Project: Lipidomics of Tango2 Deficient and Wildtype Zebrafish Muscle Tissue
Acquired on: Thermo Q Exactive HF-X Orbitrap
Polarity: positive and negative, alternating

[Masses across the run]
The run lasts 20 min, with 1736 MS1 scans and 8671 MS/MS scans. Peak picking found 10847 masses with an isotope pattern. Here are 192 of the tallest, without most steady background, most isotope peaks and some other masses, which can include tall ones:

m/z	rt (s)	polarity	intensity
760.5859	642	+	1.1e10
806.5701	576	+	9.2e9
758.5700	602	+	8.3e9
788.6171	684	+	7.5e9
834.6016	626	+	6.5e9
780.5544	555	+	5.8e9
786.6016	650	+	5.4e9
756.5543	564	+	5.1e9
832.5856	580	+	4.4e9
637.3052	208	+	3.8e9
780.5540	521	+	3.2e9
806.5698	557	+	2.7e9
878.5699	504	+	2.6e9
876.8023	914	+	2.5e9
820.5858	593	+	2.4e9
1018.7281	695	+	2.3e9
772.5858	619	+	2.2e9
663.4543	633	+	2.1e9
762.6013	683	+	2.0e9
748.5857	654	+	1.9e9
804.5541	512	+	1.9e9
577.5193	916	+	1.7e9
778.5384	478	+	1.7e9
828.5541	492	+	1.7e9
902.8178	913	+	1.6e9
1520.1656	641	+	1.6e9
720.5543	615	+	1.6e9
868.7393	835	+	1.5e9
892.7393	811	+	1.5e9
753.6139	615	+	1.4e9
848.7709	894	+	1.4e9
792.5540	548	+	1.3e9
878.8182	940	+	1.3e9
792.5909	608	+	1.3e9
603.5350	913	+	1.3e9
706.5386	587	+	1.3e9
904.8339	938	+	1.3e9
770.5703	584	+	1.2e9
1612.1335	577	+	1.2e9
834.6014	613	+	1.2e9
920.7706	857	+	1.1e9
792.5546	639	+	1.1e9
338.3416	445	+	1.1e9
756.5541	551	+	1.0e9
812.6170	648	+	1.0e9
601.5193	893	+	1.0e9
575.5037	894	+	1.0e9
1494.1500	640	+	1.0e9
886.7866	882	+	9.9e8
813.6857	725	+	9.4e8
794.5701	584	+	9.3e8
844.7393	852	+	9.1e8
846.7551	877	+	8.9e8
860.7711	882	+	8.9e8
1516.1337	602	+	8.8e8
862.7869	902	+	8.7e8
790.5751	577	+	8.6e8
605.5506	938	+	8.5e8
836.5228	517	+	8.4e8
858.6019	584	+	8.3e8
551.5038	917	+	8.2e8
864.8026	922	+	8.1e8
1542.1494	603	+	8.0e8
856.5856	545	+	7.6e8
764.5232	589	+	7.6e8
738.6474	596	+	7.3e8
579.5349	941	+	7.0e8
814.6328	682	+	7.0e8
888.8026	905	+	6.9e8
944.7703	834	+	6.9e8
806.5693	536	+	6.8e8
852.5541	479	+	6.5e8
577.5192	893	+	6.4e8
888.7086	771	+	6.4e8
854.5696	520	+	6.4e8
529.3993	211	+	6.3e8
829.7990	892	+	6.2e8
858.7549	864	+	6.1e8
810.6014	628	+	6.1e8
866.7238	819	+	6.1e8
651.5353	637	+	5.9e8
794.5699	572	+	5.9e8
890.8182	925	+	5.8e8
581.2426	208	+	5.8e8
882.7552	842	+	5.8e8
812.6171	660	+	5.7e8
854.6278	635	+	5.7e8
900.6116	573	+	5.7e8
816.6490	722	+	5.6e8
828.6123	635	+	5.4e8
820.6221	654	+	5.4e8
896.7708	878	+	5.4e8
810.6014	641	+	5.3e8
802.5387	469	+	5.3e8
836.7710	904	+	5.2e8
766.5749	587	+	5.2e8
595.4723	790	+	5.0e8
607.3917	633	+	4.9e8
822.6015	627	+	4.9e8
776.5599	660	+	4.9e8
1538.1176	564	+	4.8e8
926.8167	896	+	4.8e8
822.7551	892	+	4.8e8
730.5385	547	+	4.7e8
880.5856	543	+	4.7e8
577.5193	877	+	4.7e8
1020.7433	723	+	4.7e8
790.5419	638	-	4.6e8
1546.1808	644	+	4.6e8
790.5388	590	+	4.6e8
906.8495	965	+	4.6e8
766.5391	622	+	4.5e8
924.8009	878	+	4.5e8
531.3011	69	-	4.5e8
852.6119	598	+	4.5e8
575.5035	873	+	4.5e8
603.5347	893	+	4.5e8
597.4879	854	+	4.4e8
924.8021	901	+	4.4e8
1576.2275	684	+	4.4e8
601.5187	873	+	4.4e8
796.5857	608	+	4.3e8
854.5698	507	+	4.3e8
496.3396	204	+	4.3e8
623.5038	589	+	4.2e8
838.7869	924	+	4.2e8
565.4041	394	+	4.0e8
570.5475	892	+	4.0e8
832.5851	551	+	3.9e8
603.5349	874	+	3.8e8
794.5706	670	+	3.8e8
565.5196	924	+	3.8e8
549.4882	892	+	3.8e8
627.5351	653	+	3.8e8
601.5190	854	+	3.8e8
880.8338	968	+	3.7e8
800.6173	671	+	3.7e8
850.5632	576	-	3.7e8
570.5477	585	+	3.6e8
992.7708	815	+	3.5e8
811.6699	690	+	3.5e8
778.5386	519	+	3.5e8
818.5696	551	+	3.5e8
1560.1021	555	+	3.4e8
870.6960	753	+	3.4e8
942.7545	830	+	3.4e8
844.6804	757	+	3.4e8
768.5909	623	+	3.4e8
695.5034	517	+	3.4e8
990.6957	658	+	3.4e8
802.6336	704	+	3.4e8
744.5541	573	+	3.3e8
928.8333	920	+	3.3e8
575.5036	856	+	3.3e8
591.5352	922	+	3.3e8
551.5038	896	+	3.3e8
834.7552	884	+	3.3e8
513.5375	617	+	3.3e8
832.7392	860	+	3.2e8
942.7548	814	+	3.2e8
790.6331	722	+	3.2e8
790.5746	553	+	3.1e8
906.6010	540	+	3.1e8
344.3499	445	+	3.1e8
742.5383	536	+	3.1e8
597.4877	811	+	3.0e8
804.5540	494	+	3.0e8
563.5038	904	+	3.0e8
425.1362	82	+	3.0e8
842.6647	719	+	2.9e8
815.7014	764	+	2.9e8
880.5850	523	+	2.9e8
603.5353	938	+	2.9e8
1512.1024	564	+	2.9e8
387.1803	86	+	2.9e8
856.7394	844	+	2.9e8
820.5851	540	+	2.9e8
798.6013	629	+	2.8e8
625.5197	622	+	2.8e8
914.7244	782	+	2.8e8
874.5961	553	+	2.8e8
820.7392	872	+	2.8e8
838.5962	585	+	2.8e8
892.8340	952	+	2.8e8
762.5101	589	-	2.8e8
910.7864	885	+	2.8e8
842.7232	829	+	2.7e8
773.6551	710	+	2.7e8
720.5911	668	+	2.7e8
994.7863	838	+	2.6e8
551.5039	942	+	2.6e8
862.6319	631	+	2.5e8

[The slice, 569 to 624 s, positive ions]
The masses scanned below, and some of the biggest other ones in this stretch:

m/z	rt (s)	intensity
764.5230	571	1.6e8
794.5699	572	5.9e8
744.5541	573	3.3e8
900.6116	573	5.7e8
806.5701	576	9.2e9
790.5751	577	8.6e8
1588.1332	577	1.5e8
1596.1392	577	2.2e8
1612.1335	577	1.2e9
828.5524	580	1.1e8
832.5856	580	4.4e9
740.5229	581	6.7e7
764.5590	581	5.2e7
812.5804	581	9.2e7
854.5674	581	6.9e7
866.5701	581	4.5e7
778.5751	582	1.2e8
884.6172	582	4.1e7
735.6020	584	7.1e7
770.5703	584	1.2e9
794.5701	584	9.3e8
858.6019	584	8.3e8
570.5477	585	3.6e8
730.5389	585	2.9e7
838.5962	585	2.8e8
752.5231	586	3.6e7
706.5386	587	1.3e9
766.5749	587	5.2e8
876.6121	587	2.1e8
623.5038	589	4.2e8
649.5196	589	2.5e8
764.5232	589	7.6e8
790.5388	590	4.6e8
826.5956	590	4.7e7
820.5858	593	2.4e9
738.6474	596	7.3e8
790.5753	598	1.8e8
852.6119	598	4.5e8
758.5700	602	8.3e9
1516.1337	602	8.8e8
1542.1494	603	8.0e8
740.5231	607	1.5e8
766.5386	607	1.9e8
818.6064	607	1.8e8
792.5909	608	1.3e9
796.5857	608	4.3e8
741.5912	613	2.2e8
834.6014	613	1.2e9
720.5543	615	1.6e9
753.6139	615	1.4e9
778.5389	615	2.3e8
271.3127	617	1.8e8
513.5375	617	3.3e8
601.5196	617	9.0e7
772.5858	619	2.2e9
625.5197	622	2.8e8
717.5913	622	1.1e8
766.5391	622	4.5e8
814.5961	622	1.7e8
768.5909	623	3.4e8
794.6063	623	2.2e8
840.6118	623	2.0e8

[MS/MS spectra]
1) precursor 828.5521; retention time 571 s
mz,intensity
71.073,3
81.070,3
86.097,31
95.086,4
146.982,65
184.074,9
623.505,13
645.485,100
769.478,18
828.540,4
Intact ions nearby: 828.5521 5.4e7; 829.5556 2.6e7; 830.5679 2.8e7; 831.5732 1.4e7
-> C46H80NNaO8P+; most likely C46H80NO8P as [M+Na]+. No structure assigned. Estimated probability 0.81. Class: Glycerophospholipids.
Annotated peaks:
- 86.097 C5H12N+
- 95.086 C7H11+
- 146.982 C2H5NaO4P+
- 769.478 C43H71NaO8P+ (C3H9N lost)

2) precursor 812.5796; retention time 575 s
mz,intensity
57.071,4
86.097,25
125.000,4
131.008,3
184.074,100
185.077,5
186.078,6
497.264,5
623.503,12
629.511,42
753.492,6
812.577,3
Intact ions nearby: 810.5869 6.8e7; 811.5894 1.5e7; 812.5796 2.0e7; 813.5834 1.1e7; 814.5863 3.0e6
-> Ion formula probably C45H83NO9P+.
Annotated peaks:
- 86.097 C5H12N+
- 184.074 C5H15NO4P+
- 623.503 C34H72O7P+
- 812.577 C45H83NO9P+ (precursor)

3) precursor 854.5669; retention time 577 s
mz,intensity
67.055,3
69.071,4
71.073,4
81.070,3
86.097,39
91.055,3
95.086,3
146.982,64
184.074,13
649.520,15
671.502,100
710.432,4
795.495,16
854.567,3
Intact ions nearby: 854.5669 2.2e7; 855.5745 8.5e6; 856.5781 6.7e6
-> C48H82NNaO8P+; most likely C48H82NO8P as [M+Na]+. No structure assigned. Estimated probability 0.94. Class: Glycerophospholipids.
Annotated peaks:
- 86.097 C5H12N+
- 146.982 C2H5NaO4P+
- 795.495 C45H73NaO8P+ (C3H9N lost)
- 854.567 C48H82NNaO8P+ (precursor)

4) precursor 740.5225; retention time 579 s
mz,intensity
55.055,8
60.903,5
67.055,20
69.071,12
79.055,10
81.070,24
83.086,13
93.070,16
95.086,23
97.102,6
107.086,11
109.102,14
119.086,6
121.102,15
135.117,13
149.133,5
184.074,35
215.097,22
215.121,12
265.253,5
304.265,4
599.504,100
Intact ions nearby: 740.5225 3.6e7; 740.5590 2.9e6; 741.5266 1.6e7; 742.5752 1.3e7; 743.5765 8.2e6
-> The ion is C41H75NO8P+. A better scan would help confirm this. Estimated probability 0.92.
Annotated peaks:
- 55.055 C4H7+
- 67.055 C5H7+
- 69.071 C5H9+
- 79.055 C6H7+
- 81.070 C6H9+
- 83.086 C6H11+
- 93.070 C7H9+
- 95.086 C7H11+
- 97.102 C7H13+
- 107.086 C8H11+
- 109.102 C8H13+
- 119.086 C9H11+
- 121.102 C9H13+
- 135.117 C10H15+
- 149.133 C11H17+
- 184.074 C5H15NO4P+
- 265.253 C18H33O+
- 304.265 C20H34NO+
- 599.504 C39H67O4+

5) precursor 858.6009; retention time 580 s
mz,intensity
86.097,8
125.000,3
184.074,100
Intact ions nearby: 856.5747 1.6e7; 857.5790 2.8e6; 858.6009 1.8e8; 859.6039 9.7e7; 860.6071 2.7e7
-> C50H85NO8P+; most likely C50H84NO8P as [M+H]+. No structure assigned. Estimated probability 0.99.
Annotated peaks:
- 86.097 C5H12N+
- 184.074 C5H15NO4P+

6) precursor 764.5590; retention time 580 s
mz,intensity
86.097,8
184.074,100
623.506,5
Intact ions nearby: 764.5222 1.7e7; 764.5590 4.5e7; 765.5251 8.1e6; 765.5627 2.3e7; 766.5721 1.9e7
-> ether phosphatidylcholine; PC O-36:6; C44H78NO7P; [M+H]+. Sum composition; the individual chains are not resolved.
Annotated peaks:
- 86.097 C5H12N+
- 184.074 C5H15NO4P+
- 623.506 C41H67O4+

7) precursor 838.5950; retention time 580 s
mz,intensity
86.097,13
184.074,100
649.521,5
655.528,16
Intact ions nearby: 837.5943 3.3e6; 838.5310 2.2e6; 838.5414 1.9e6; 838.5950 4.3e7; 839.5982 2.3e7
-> The ion is C47H85NO9P+. This ion alone may not settle the call. Estimated probability 0.91.
Annotated peaks:
- 86.097 C5H12N+
- 184.074 C5H15NO4P+
- 649.521 C36H74O7P+
- 655.528 C35H76O8P+

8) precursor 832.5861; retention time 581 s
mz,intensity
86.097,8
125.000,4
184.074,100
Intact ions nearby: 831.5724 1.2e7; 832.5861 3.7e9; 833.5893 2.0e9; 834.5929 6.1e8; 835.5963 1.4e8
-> Elutes with scan 3, and the two masses fit one molecule, C48H82NO8P, as [M+Na]+ there and [M+H]+ here. That would make the ion C48H83NO8P+.
Annotated peaks:
- 86.097 C5H12N+
- 184.074 C5H15NO4P+

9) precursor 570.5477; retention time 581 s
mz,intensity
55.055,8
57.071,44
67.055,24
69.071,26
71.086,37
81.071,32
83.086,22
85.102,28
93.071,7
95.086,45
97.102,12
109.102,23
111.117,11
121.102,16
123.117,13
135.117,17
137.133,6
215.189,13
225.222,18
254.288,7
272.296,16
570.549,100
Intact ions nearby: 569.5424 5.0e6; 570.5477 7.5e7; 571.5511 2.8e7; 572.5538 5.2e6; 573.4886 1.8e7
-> Formula candidates: C35H72NO4+ 0.84. If C35H72NO4+: peaks explained: 272.296 C17H38NO+, 225.222 C15H29O+, 137.133 C10H17+, 135.117 C10H15+, 123.117 C9H15+, 121.102 C9H13+, 111.117 C8H15+, 109.102 C8H13+, 97.102 C7H13+, 95.086 C7H11+, 93.071 C7H9+, 85.102 C6H13+, 83.086 C6H11+, 81.071 C6H9+, 71.086 C5H11+, 69.071 C5H9+, 67.055 C5H7+, 57.071 C4H9+, 55.055 C4H7+.

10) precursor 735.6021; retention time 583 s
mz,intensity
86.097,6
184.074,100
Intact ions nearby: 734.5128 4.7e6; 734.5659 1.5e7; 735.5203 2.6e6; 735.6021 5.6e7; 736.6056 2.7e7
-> C40H84N2O7P+; most likely C40H80NO7P as [M+NH4]+. No structure assigned. Estimated probability 0.72.
Annotated peaks:
- 86.097 C5H12N+
- 184.074 C5H15NO4P+

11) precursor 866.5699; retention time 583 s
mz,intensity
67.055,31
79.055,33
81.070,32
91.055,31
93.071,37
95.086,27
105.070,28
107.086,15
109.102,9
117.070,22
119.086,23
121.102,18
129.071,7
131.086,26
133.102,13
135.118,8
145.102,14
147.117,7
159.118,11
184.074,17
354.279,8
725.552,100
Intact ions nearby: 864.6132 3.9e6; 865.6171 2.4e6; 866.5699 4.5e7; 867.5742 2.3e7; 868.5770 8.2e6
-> The ion is C51H81NO8P+. Estimated probability 0.99.
Annotated peaks:
- 67.055 C5H7+
- 79.055 C6H7+
- 81.070 C6H9+
- 91.055 C7H7+
- 93.071 C7H9+
- 95.086 C7H11+
- 105.070 C8H9+
- 107.086 C8H11+
- 109.102 C8H13+
- 117.070 C9H9+
- 119.086 C9H11+
- 121.102 C9H13+
- 129.071 C10H9+
- 131.086 C10H11+
- 133.102 C10H13+
- 135.118 C10H15+
- 145.102 C11H13+
- 147.117 C11H15+
- 159.118 C12H15+
- 184.074 C5H15NO4P+
- 725.552 C49H73O4+

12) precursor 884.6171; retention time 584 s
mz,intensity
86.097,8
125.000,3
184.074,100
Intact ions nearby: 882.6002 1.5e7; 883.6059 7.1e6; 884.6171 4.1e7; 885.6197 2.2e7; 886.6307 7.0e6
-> Ion formula probably C52H87NO8P+. This ion alone may not settle the call. Estimated probability 0.68.
Annotated peaks:
- 86.097 C5H12N+
- 184.074 C5H15NO4P+

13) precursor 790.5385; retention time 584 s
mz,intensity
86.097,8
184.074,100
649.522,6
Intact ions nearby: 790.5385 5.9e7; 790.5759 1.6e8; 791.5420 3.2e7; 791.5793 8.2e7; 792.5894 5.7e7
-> The ion is C45H77NO8P+. Estimated probability 1.00.
Annotated peaks:
- 86.097 C5H12N+
- 184.074 C5H15NO4P+
- 649.522 C43H69O4+

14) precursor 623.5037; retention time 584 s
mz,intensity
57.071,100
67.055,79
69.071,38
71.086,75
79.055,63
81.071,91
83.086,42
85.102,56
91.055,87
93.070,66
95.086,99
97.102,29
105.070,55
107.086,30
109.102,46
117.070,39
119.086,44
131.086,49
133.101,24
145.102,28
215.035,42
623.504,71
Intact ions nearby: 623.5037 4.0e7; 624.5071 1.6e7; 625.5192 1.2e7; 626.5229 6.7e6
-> Ion formula probably C41H67O4+.
Annotated peaks:
- 57.071 C4H9+
- 67.055 C5H7+
- 69.071 C5H9+
- 71.086 C5H11+
- 79.055 C6H7+
- 81.071 C6H9+
- 83.086 C6H11+
- 85.102 C6H13+
- 91.055 C7H7+
- 93.070 C7H9+
- 95.086 C7H11+
- 97.102 C7H13+
- 105.070 C8H9+
- 107.086 C8H11+
- 109.102 C8H13+
- 117.070 C9H9+
- 119.086 C9H11+
- 131.086 C10H11+
- 133.101 C10H13+
- 145.102 C11H13+
- 215.035 C12H7O4+
- 623.504 C41H67O4+ (precursor)

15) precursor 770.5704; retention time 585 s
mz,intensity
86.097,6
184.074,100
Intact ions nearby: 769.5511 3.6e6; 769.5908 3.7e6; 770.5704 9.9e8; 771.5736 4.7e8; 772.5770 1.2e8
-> The ion is C43H81NO8P+. Estimated probability 1.00.
Annotated peaks:
- 86.097 C5H12N+
- 184.074 C5H15NO4P+

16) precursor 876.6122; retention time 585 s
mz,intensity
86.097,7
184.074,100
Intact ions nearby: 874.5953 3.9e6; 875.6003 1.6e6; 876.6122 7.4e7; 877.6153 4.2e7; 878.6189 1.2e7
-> Probably PC 42:7;O, C50H86NO9P, as [M+H]+. Estimated probability 0.86.
Annotated peaks:
- 86.097 C5H12N+
- 184.074 C5H15NO4P+

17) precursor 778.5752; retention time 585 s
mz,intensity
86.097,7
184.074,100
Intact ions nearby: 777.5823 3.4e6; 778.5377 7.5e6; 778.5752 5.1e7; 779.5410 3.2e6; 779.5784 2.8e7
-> Ion formula probably C45H81NO7P+. Estimated probability 0.81.
Annotated peaks:
- 86.097 C5H12N+
- 184.074 C5H15NO4P+

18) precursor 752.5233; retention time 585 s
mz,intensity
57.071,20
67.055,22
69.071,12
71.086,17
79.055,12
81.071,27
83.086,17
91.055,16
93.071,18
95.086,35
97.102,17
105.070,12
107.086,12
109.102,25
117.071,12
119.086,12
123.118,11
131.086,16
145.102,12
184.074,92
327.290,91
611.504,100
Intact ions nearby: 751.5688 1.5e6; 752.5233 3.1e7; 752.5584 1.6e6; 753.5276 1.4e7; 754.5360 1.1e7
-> The ion is C42H75NO8P+. Estimated probability 0.92. Class: Glycerophospholipids.
Annotated peaks:
- 57.071 C4H9+
- 67.055 C5H7+
- 69.071 C5H9+
- 71.086 C5H11+
- 79.055 C6H7+
- 81.071 C6H9+
- 83.086 C6H11+
- 91.055 C7H7+
- 93.071 C7H9+
- 95.086 C7H11+
- 97.102 C7H13+
- 105.070 C8H9+
- 107.086 C8H11+
- 109.102 C8H13+
- 117.071 C9H9+
- 119.086 C9H11+
- 123.118 C9H15+
- 131.086 C10H11+
- 145.102 C11H13+
- 184.074 C5H15NO4P+
- 327.290 C20H39O3+

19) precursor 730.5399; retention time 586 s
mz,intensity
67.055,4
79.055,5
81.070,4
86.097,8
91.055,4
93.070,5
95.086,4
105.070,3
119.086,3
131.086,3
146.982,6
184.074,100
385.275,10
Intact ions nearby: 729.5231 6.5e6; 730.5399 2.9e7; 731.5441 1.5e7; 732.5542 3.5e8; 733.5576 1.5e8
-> A weak lead: PC 32:2, C40H76NO8P, [M+H]+. Estimated probability 0.69.
Annotated peaks:
- 67.055 C5H7+
- 79.055 C6H7+
- 86.097 C5H12N+
- 91.055 C7H7+
- 93.070 C7H9+
- 95.086 C7H11+
- 184.074 C5H15NO4P+
- 385.275 C25H37O3+

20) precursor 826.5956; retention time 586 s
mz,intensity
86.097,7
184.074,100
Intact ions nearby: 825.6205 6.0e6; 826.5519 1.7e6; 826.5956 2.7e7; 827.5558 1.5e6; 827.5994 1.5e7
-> Ion formula probably C46H85NO9P+. Estimated probability 0.62.
Annotated peaks:
- 86.097 C5H12N+
- 184.074 C5H15NO4P+

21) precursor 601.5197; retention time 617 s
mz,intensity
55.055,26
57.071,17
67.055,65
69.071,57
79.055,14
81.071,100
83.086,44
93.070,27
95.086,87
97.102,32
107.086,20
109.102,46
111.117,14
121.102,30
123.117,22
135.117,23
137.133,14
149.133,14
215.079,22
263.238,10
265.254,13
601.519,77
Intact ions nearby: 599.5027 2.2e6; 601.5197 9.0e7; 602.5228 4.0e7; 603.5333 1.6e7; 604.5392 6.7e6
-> The ion is C39H69O4+. Estimated probability 0.99.
Annotated peaks:
- 55.055 C4H7+
- 57.071 C4H9+
- 67.055 C5H7+
- 69.071 C5H9+
- 79.055 C6H7+
- 81.071 C6H9+
- 83.086 C6H11+
- 93.070 C7H9+
- 95.086 C7H11+
- 97.102 C7H13+
- 107.086 C8H11+
- 109.102 C8H13+
- 111.117 C8H15+
- 121.102 C9H13+
- 123.117 C9H15+
- 135.117 C10H15+
- 137.133 C10H17+
- 149.133 C11H17+
- 263.238 C18H31O+
- 265.254 C18H33O+
- 601.519 C39H69O4+ (precursor)

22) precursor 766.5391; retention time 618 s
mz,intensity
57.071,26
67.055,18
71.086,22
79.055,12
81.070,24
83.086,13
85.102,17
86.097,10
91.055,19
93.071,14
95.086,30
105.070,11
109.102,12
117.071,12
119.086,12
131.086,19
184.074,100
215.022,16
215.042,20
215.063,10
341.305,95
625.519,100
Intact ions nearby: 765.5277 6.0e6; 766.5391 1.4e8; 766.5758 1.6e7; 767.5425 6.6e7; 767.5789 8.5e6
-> The ion is C43H77NO8P+. Estimated probability 1.00.
Annotated peaks:
- 57.071 C4H9+
- 67.055 C5H7+
- 71.086 C5H11+
- 79.055 C6H7+
- 81.070 C6H9+
- 83.086 C6H11+
- 85.102 C6H13+
- 86.097 C5H12N+
- 91.055 C7H7+
- 93.071 C7H9+
- 95.086 C7H11+
- 105.070 C8H9+
- 109.102 C8H13+
- 117.071 C9H9+
- 119.086 C9H11+
- 131.086 C10H11+
- 184.074 C5H15NO4P+
- 341.305 C21H41O3+

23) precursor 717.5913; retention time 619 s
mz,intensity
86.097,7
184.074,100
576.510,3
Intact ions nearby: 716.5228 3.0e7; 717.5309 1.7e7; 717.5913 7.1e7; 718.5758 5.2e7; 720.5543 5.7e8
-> Level 3: SM 35:1;O2 | C40H81N2O6P | [M+H]+.
Annotated peaks:
- 86.097 C5H12N+
- 184.074 C5H15NO4P+

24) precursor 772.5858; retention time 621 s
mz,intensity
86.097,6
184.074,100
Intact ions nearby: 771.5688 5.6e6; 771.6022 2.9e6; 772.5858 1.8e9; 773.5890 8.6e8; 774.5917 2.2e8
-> The ion is C43H83NO8P+. Estimated probability 1.00.
Annotated peaks:
- 86.097 C5H12N+
- 184.074 C5H15NO4P+

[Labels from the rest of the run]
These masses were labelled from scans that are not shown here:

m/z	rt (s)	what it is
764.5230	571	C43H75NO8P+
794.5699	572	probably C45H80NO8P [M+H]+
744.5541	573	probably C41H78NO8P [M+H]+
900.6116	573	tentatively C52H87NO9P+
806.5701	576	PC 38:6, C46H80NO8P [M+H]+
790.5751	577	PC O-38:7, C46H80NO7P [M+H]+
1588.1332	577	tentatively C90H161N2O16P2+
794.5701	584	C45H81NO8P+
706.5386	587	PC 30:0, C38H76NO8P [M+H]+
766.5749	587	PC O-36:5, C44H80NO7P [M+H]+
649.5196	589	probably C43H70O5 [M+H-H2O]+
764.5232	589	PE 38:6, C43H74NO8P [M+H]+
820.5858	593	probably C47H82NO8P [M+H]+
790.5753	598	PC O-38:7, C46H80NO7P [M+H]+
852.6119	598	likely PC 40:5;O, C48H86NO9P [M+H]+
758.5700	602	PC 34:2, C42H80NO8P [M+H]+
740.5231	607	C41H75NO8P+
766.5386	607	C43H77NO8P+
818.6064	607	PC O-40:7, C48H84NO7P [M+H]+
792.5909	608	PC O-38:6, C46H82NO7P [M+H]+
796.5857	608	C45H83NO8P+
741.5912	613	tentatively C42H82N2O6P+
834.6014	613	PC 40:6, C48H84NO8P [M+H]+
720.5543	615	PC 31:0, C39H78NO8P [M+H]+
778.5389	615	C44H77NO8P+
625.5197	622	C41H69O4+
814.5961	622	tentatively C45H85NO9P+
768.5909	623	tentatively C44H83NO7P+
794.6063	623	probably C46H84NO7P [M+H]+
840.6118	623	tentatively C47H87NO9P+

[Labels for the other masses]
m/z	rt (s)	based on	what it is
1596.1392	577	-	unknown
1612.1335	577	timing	probably [2M+H]+ of the molecule that gives 806.5701 (PC 38:6)
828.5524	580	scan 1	probably C46H80NO8P [M+Na]+
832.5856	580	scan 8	probably C48H82NO8P [M+H]+
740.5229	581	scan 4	probably C41H75NO8P+
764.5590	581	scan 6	PC O-36:6, C44H78NO7P [M+H]+
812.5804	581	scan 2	tentatively C45H83NO9P+
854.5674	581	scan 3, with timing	probably [M+Na]+ of the molecule that gives 832.5856 (C48H82NO8P)
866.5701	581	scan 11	C51H81NO8P+
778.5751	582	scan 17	tentatively C45H81NO7P+
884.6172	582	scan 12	tentatively C52H87NO8P+
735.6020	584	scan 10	probably C40H80NO7P [M+NH4]+
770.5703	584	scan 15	C43H81NO8P+
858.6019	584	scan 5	probably C50H84NO8P [M+H]+
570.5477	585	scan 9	unknown
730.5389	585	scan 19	tentatively PC 32:2, C40H76NO8P [M+H]+
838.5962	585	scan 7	probably C47H85NO9P+
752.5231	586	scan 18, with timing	C42H75NO8P+, though it may just be [M+Na]+ of the molecule that gives 730.5389 (tentatively PC 32:2)
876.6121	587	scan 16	likely PC 42:7;O, C50H86NO9P [M+H]+
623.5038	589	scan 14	tentatively C41H67O4+
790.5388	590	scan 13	C45H77NO8P+
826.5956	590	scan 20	tentatively C46H85NO9P+
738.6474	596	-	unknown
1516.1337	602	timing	probably [2M+H]+ of the molecule that gives 758.5700 (PC 34:2)
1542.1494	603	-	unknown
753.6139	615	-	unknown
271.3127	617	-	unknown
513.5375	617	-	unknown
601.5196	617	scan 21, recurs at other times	C39H69O4+ (perhaps background, or a peak's tail)
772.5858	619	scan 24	C43H83NO8P+
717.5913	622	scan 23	SM 35:1;O2, C40H81N2O6P [M+H]+
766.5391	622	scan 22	C43H77NO8P+

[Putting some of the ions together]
- At 576 s, 2 masses probably come from one molecule, PC 38:6 (C46H80NO8P): 806.5701 [M+H]+ and 1612.1335 [2M+H]+.
- At 580 s, 2 masses probably come from one molecule, C48H82NO8P: 832.5856 [M+H]+ and 854.5674 [M+Na]+.
- At 602 s, 2 masses probably come from one molecule, PC 34:2 (C42H80NO8P): 758.5700 [M+H]+ and 1516.1337 [2M+H]+.